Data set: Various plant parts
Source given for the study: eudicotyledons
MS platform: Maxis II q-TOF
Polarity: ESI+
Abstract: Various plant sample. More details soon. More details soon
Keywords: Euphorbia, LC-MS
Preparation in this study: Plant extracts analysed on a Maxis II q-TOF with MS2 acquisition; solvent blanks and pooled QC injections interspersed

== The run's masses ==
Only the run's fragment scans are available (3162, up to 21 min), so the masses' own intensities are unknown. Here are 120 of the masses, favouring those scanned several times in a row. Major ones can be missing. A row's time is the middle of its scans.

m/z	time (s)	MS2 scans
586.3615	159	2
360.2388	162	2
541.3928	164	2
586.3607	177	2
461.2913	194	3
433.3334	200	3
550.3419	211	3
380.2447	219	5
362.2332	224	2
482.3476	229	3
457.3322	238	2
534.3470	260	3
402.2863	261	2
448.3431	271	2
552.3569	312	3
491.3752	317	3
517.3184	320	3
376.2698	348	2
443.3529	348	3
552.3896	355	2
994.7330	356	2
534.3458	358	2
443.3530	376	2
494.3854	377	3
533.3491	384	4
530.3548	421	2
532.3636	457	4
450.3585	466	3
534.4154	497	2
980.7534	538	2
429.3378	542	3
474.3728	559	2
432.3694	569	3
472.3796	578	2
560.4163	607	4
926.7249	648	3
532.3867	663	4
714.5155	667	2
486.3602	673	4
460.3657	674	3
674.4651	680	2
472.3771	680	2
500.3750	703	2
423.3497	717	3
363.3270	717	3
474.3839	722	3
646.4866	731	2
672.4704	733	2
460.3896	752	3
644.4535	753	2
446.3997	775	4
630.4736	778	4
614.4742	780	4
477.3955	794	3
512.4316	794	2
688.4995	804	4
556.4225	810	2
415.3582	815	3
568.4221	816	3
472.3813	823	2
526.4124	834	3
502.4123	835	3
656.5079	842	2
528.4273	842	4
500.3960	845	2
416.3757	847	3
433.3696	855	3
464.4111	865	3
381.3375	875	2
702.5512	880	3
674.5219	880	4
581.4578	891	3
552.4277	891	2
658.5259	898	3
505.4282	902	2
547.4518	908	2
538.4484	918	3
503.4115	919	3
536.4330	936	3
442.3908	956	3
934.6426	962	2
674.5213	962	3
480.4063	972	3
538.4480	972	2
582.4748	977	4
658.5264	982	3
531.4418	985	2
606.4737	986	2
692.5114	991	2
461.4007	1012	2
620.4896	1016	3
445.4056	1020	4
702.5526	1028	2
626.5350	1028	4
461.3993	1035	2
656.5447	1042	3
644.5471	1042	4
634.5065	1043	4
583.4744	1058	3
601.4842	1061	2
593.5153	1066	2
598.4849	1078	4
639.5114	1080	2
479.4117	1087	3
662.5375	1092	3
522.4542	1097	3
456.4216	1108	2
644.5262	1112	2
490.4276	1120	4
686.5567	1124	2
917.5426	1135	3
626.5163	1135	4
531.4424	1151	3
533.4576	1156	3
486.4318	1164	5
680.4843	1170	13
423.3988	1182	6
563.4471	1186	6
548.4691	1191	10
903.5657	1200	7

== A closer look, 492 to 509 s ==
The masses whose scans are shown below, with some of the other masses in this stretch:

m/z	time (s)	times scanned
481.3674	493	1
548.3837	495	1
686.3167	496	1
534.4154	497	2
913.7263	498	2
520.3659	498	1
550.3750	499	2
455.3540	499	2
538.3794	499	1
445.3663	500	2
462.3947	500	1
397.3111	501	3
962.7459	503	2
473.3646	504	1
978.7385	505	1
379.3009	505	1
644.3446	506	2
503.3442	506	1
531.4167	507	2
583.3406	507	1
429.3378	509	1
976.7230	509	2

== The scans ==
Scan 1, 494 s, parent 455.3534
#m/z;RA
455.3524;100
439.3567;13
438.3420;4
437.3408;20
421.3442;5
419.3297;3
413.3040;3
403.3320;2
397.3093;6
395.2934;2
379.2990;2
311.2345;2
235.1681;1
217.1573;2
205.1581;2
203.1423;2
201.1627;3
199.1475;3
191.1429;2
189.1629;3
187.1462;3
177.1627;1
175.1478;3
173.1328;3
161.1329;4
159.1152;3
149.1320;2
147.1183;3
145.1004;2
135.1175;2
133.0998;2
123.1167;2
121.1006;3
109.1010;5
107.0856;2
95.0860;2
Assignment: The ion is C30H47O3+. Confidence 1.00.
Assigned peaks:
m/z 95.0860 C7H11+
m/z 107.0856 C8H11+
m/z 109.1010 C8H13+
m/z 173.1328 C13H17+
m/z 191.1429 C13H19O+
m/z 205.1581 C14H21O+
m/z 379.2990 C27H39O+ loss of C3H8O2
m/z 395.2934 C27H39O2+ loss of C3H8O
m/z 397.3093 C27H41O2+ loss of C3H6O
m/z 413.3040 C27H41O3+ loss of C3H6
m/z 419.3297 C30H43O+ loss of 2 H2O
m/z 437.3408 C30H45O2+ loss of H2O
m/z 455.3524 precursor

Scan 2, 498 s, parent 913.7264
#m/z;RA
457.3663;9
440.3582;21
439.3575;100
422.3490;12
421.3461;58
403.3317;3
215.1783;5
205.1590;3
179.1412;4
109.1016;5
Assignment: The ion is C60H97O6+. Confidence 0.99.
Assigned peaks:
m/z 109.1016 C8H13+
m/z 421.3461 C30H45O+
m/z 439.3575 C30H47O2+
m/z 457.3663 C30H49O3+

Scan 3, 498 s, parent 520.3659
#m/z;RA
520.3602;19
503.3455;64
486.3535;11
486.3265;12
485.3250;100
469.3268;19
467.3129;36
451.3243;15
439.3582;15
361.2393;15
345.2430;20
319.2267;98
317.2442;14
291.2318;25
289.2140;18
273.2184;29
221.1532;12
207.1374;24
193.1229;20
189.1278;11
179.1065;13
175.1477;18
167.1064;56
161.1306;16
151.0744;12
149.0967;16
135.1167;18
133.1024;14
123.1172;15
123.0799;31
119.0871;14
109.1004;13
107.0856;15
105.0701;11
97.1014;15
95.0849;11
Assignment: C30H50NO6+; most likely C30H46O6 as [M+NH4]+. No structure assigned. Confidence 0.93.
Assigned peaks:
m/z 95.0849 C7H11+
m/z 97.1014 C7H13+
m/z 105.0701 C8H9+
m/z 107.0856 C8H11+
m/z 123.0799 C8H11O+
m/z 149.0967 C10H13O+
m/z 167.1064 C10H15O2+
m/z 179.1065 C11H15O2+
m/z 189.1278 C13H17O+
m/z 193.1229 C12H17O2+
m/z 207.1374 C13H19O2+
m/z 221.1532 C14H21O2+
m/z 291.2318 C19H31O2+
m/z 319.2267 C20H31O3+
m/z 345.2430 C22H33O3+ loss of C8H17NO3
m/z 361.2393 C22H33O4+ loss of C8H17NO2
m/z 485.3250 C30H45O5+ loss of H2O + NH3
m/z 520.3602 precursor

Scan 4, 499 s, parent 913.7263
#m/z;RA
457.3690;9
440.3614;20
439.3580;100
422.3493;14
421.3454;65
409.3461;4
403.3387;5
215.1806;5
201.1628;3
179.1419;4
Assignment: The ion is C60H97O6+. Confidence 0.99.
Assigned peaks:
m/z 215.1806 C16H23+
m/z 403.3387 C30H43+
m/z 409.3461 C29H45O+
m/z 421.3454 C30H45O+
m/z 439.3580 C30H47O2+
m/z 457.3690 C30H49O3+

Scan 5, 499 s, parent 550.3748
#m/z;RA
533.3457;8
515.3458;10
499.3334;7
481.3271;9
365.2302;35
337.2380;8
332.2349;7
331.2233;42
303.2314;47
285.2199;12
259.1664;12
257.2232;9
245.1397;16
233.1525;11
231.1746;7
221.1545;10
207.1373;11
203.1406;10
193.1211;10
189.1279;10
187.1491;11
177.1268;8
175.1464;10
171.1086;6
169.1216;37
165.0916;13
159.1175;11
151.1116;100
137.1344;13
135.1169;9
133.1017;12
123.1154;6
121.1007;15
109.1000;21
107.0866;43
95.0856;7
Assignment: Fragments with one fitting formula: 107.0866 C8H11+, 95.0856 C7H11+. No confident formula. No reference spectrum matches.

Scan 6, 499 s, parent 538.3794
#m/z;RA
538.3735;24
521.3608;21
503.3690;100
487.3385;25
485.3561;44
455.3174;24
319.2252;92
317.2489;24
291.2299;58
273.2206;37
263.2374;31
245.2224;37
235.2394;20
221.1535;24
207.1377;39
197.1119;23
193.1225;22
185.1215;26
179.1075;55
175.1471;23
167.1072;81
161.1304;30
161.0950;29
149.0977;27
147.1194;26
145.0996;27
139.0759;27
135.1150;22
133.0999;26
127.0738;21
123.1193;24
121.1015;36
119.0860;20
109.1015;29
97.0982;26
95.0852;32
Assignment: Fragments with one fitting formula: 149.0977 C10H13O+, 119.0860 C9H11+, 109.1015 C8H13+, 95.0852 C7H11+. No confident formula. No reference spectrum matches.

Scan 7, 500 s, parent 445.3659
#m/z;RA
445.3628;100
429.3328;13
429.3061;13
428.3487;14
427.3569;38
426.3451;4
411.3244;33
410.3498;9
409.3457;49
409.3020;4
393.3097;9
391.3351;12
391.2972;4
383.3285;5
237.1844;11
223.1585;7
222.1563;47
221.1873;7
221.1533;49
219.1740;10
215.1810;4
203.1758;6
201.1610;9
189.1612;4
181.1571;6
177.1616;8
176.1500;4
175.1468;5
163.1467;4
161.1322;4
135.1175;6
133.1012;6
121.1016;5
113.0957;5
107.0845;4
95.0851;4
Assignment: Mass differences fit H2O to 427.3569, 2 H2O to 409.3457, 3 H2O to 391.3351. No confident formula. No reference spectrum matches.

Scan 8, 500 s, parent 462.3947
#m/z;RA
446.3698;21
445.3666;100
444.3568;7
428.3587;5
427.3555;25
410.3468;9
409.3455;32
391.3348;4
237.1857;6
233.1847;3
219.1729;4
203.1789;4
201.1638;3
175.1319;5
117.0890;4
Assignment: Tentative formulas, best first: C29H52NO3+ 0.87. Under C29H52NO3+: peaks explained: 445.3666 C29H49O3+, 409.3455 C29H45O+, 391.3348 C29H43+, 237.1857 C15H25O2+. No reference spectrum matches.

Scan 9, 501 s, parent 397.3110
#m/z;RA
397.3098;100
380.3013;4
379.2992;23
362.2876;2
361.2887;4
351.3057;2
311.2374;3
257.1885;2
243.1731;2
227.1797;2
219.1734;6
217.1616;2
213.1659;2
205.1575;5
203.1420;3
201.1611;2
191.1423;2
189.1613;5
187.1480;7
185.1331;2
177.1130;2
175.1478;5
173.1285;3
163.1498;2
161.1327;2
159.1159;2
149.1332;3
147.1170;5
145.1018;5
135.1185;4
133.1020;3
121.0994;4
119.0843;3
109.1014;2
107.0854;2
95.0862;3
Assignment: The ion is C27H41O2+. Confidence 1.00.
Assigned peaks:
m/z 95.0862 C7H11+
m/z 107.0854 C8H11+
m/z 109.1014 C8H13+
m/z 145.1018 C11H13+
m/z 185.1331 C14H17+
m/z 187.1480 C14H19+
m/z 213.1659 C16H21+ loss of C11H20O2
m/z 227.1797 C17H23+ loss of C10H18O2
m/z 311.2374 C22H31O+ loss of C5H10O
m/z 351.3057 C26H39+ loss of CH2O2
m/z 361.2887 C27H37+ loss of 2 H2O
m/z 379.2992 C27H39O+ loss of H2O
m/z 397.3098 precursor

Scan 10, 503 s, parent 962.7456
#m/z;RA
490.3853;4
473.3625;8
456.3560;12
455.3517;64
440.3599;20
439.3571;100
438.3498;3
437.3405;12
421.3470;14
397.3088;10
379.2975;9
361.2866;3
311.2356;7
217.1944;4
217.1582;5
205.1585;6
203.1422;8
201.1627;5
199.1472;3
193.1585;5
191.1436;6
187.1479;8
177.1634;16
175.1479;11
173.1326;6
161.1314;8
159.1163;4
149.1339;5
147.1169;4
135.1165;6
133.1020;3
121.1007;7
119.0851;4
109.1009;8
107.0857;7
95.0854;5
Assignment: Fragments with one fitting formula: 173.1326 C13H17+, 109.1009 C8H13+, 107.0857 C8H11+. No confident formula. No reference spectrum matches.

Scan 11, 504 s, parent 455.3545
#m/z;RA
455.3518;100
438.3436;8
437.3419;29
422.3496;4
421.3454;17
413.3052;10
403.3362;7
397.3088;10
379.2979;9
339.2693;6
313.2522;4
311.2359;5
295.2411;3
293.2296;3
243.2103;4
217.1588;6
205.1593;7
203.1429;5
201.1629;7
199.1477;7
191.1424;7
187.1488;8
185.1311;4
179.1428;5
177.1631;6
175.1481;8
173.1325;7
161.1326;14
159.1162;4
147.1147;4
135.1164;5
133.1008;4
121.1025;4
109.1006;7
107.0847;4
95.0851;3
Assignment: The ion is C30H47O3+. Confidence 0.97.
Assigned peaks:
m/z 95.0851 C7H11+
m/z 109.1006 C8H13+
m/z 173.1325 C13H17+
m/z 179.1428 C12H19O+
m/z 187.1488 C14H19+
m/z 199.1477 C15H19+
m/z 203.1429 C14H19O+
m/z 205.1593 C14H21O+
m/z 217.1588 C15H21O+
m/z 243.2103 C18H27+
m/z 293.2296 C22H29+ loss of C8H18O3
m/z 313.2522 C22H33O+ loss of C8H14O2
m/z 339.2693 C24H35O+ loss of C6H12O2
m/z 413.3052 C27H41O3+ loss of C3H6
m/z 437.3419 C30H45O2+ loss of H2O
m/z 455.3518 precursor

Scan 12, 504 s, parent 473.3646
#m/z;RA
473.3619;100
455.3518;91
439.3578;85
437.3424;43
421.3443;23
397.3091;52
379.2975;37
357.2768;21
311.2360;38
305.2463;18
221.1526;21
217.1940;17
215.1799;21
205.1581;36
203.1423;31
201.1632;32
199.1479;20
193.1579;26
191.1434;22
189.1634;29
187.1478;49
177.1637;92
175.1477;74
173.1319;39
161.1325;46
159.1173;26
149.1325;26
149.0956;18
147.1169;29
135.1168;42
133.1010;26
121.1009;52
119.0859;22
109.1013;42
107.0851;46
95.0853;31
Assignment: The ion is C30H49O4+. Confidence 1.00.
Assigned peaks:
m/z 95.0853 C7H11+
m/z 107.0851 C8H11+
m/z 109.1013 C8H13+
m/z 119.0859 C9H11+
m/z 149.0956 C10H13O+
m/z 177.1637 C13H21+
m/z 187.1478 C14H19+
m/z 189.1634 C14H21+
m/z 191.1434 C13H19O+
m/z 199.1479 C15H19+
m/z 201.1632 C15H21+
m/z 215.1799 C16H23+
m/z 397.3091 C27H41O2+ loss of C3H8O2
m/z 437.3424 C30H45O2+ loss of 2 H2O
m/z 455.3518 C30H47O3+ loss of H2O
m/z 473.3619 precursor

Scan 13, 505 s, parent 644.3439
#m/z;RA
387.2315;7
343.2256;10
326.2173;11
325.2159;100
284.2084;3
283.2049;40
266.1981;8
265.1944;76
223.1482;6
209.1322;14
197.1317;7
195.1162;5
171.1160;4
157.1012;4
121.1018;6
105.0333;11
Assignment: C35H50NO10+; most likely C35H46O10 as [M+NH4]+. No structure assigned. Confidence 0.92.
Assigned peaks:
m/z 105.0333 C7H5O+
m/z 209.1322 C16H17+
m/z 223.1482 C17H19+
m/z 265.1944 C20H25+
m/z 283.2049 C20H27O+
m/z 325.2159 C22H29O2+
m/z 387.2315 C27H31O2+

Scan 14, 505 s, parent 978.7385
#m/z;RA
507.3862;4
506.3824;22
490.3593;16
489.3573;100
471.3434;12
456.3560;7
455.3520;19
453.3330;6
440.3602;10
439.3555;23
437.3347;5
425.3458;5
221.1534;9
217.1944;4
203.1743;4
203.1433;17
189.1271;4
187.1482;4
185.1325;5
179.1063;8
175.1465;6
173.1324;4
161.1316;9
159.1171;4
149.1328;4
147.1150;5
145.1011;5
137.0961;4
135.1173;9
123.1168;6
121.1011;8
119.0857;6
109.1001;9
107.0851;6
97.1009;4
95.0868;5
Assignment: Fragments with one fitting formula: 119.0857 C9H11+. No confident formula. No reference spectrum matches.

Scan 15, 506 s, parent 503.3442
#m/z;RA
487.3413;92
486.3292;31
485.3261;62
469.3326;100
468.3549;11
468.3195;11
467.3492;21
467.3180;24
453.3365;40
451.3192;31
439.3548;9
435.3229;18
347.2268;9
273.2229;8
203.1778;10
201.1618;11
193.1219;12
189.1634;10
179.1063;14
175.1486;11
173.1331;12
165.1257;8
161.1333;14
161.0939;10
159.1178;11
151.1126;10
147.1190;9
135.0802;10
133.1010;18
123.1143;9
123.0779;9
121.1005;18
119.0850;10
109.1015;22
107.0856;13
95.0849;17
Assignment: Fragments with one fitting formula: 173.1331 C13H17+, 109.1015 C8H13+, 107.0856 C8H11+. No confident formula. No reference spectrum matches.

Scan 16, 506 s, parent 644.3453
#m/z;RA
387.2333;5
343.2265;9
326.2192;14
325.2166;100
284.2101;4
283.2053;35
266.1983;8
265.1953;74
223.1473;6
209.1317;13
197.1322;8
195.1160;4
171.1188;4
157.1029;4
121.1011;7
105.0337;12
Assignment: C35H50NO10+; most likely C35H46O10 as [M+NH4]+. No structure assigned. Confidence 0.92.
Assigned peaks:
m/z 105.0337 C7H5O+
m/z 197.1322 C15H17+
m/z 265.1953 C20H25+
m/z 283.2053 C20H27O+
m/z 325.2166 C22H29O2+
m/z 343.2265 C22H31O3+
m/z 387.2333 C27H31O2+

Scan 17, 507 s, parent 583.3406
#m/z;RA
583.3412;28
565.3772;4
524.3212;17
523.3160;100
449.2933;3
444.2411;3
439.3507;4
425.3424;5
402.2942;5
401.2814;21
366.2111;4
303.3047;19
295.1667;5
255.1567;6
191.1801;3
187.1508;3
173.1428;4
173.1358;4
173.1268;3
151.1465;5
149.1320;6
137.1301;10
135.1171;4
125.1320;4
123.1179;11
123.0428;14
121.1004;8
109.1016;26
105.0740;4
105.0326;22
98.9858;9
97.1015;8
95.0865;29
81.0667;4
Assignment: Fragments with one fitting formula: 109.1016 C8H13+, 97.1015 C7H13+, 95.0865 C7H11+. No confident formula. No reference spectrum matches.

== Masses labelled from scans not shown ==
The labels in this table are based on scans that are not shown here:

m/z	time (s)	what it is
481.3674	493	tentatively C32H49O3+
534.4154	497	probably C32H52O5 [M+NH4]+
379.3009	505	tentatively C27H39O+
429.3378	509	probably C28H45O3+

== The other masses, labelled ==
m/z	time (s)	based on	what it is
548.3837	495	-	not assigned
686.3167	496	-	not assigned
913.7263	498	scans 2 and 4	C60H97O6+
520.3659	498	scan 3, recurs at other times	probably C30H46O6 [M+NH4]+ (perhaps background, or a peak's tail)
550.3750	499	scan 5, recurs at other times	not assigned (perhaps background, or a peak's tail)
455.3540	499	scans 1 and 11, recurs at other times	C30H47O3+ (perhaps background, or a peak's tail)
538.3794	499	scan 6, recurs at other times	not assigned (perhaps background, or a peak's tail)
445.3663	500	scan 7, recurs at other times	not assigned (perhaps background, or a peak's tail)
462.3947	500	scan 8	not assigned
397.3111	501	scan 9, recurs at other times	C27H41O2+ (perhaps background, or a peak's tail)
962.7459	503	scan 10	not assigned
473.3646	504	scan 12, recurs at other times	C30H49O4+ (perhaps background, or a peak's tail)
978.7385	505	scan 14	not assigned
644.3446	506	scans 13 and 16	probably C35H46O10 [M+NH4]+
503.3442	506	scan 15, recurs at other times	not assigned (perhaps background, or a peak's tail)
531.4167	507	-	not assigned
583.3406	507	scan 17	not assigned
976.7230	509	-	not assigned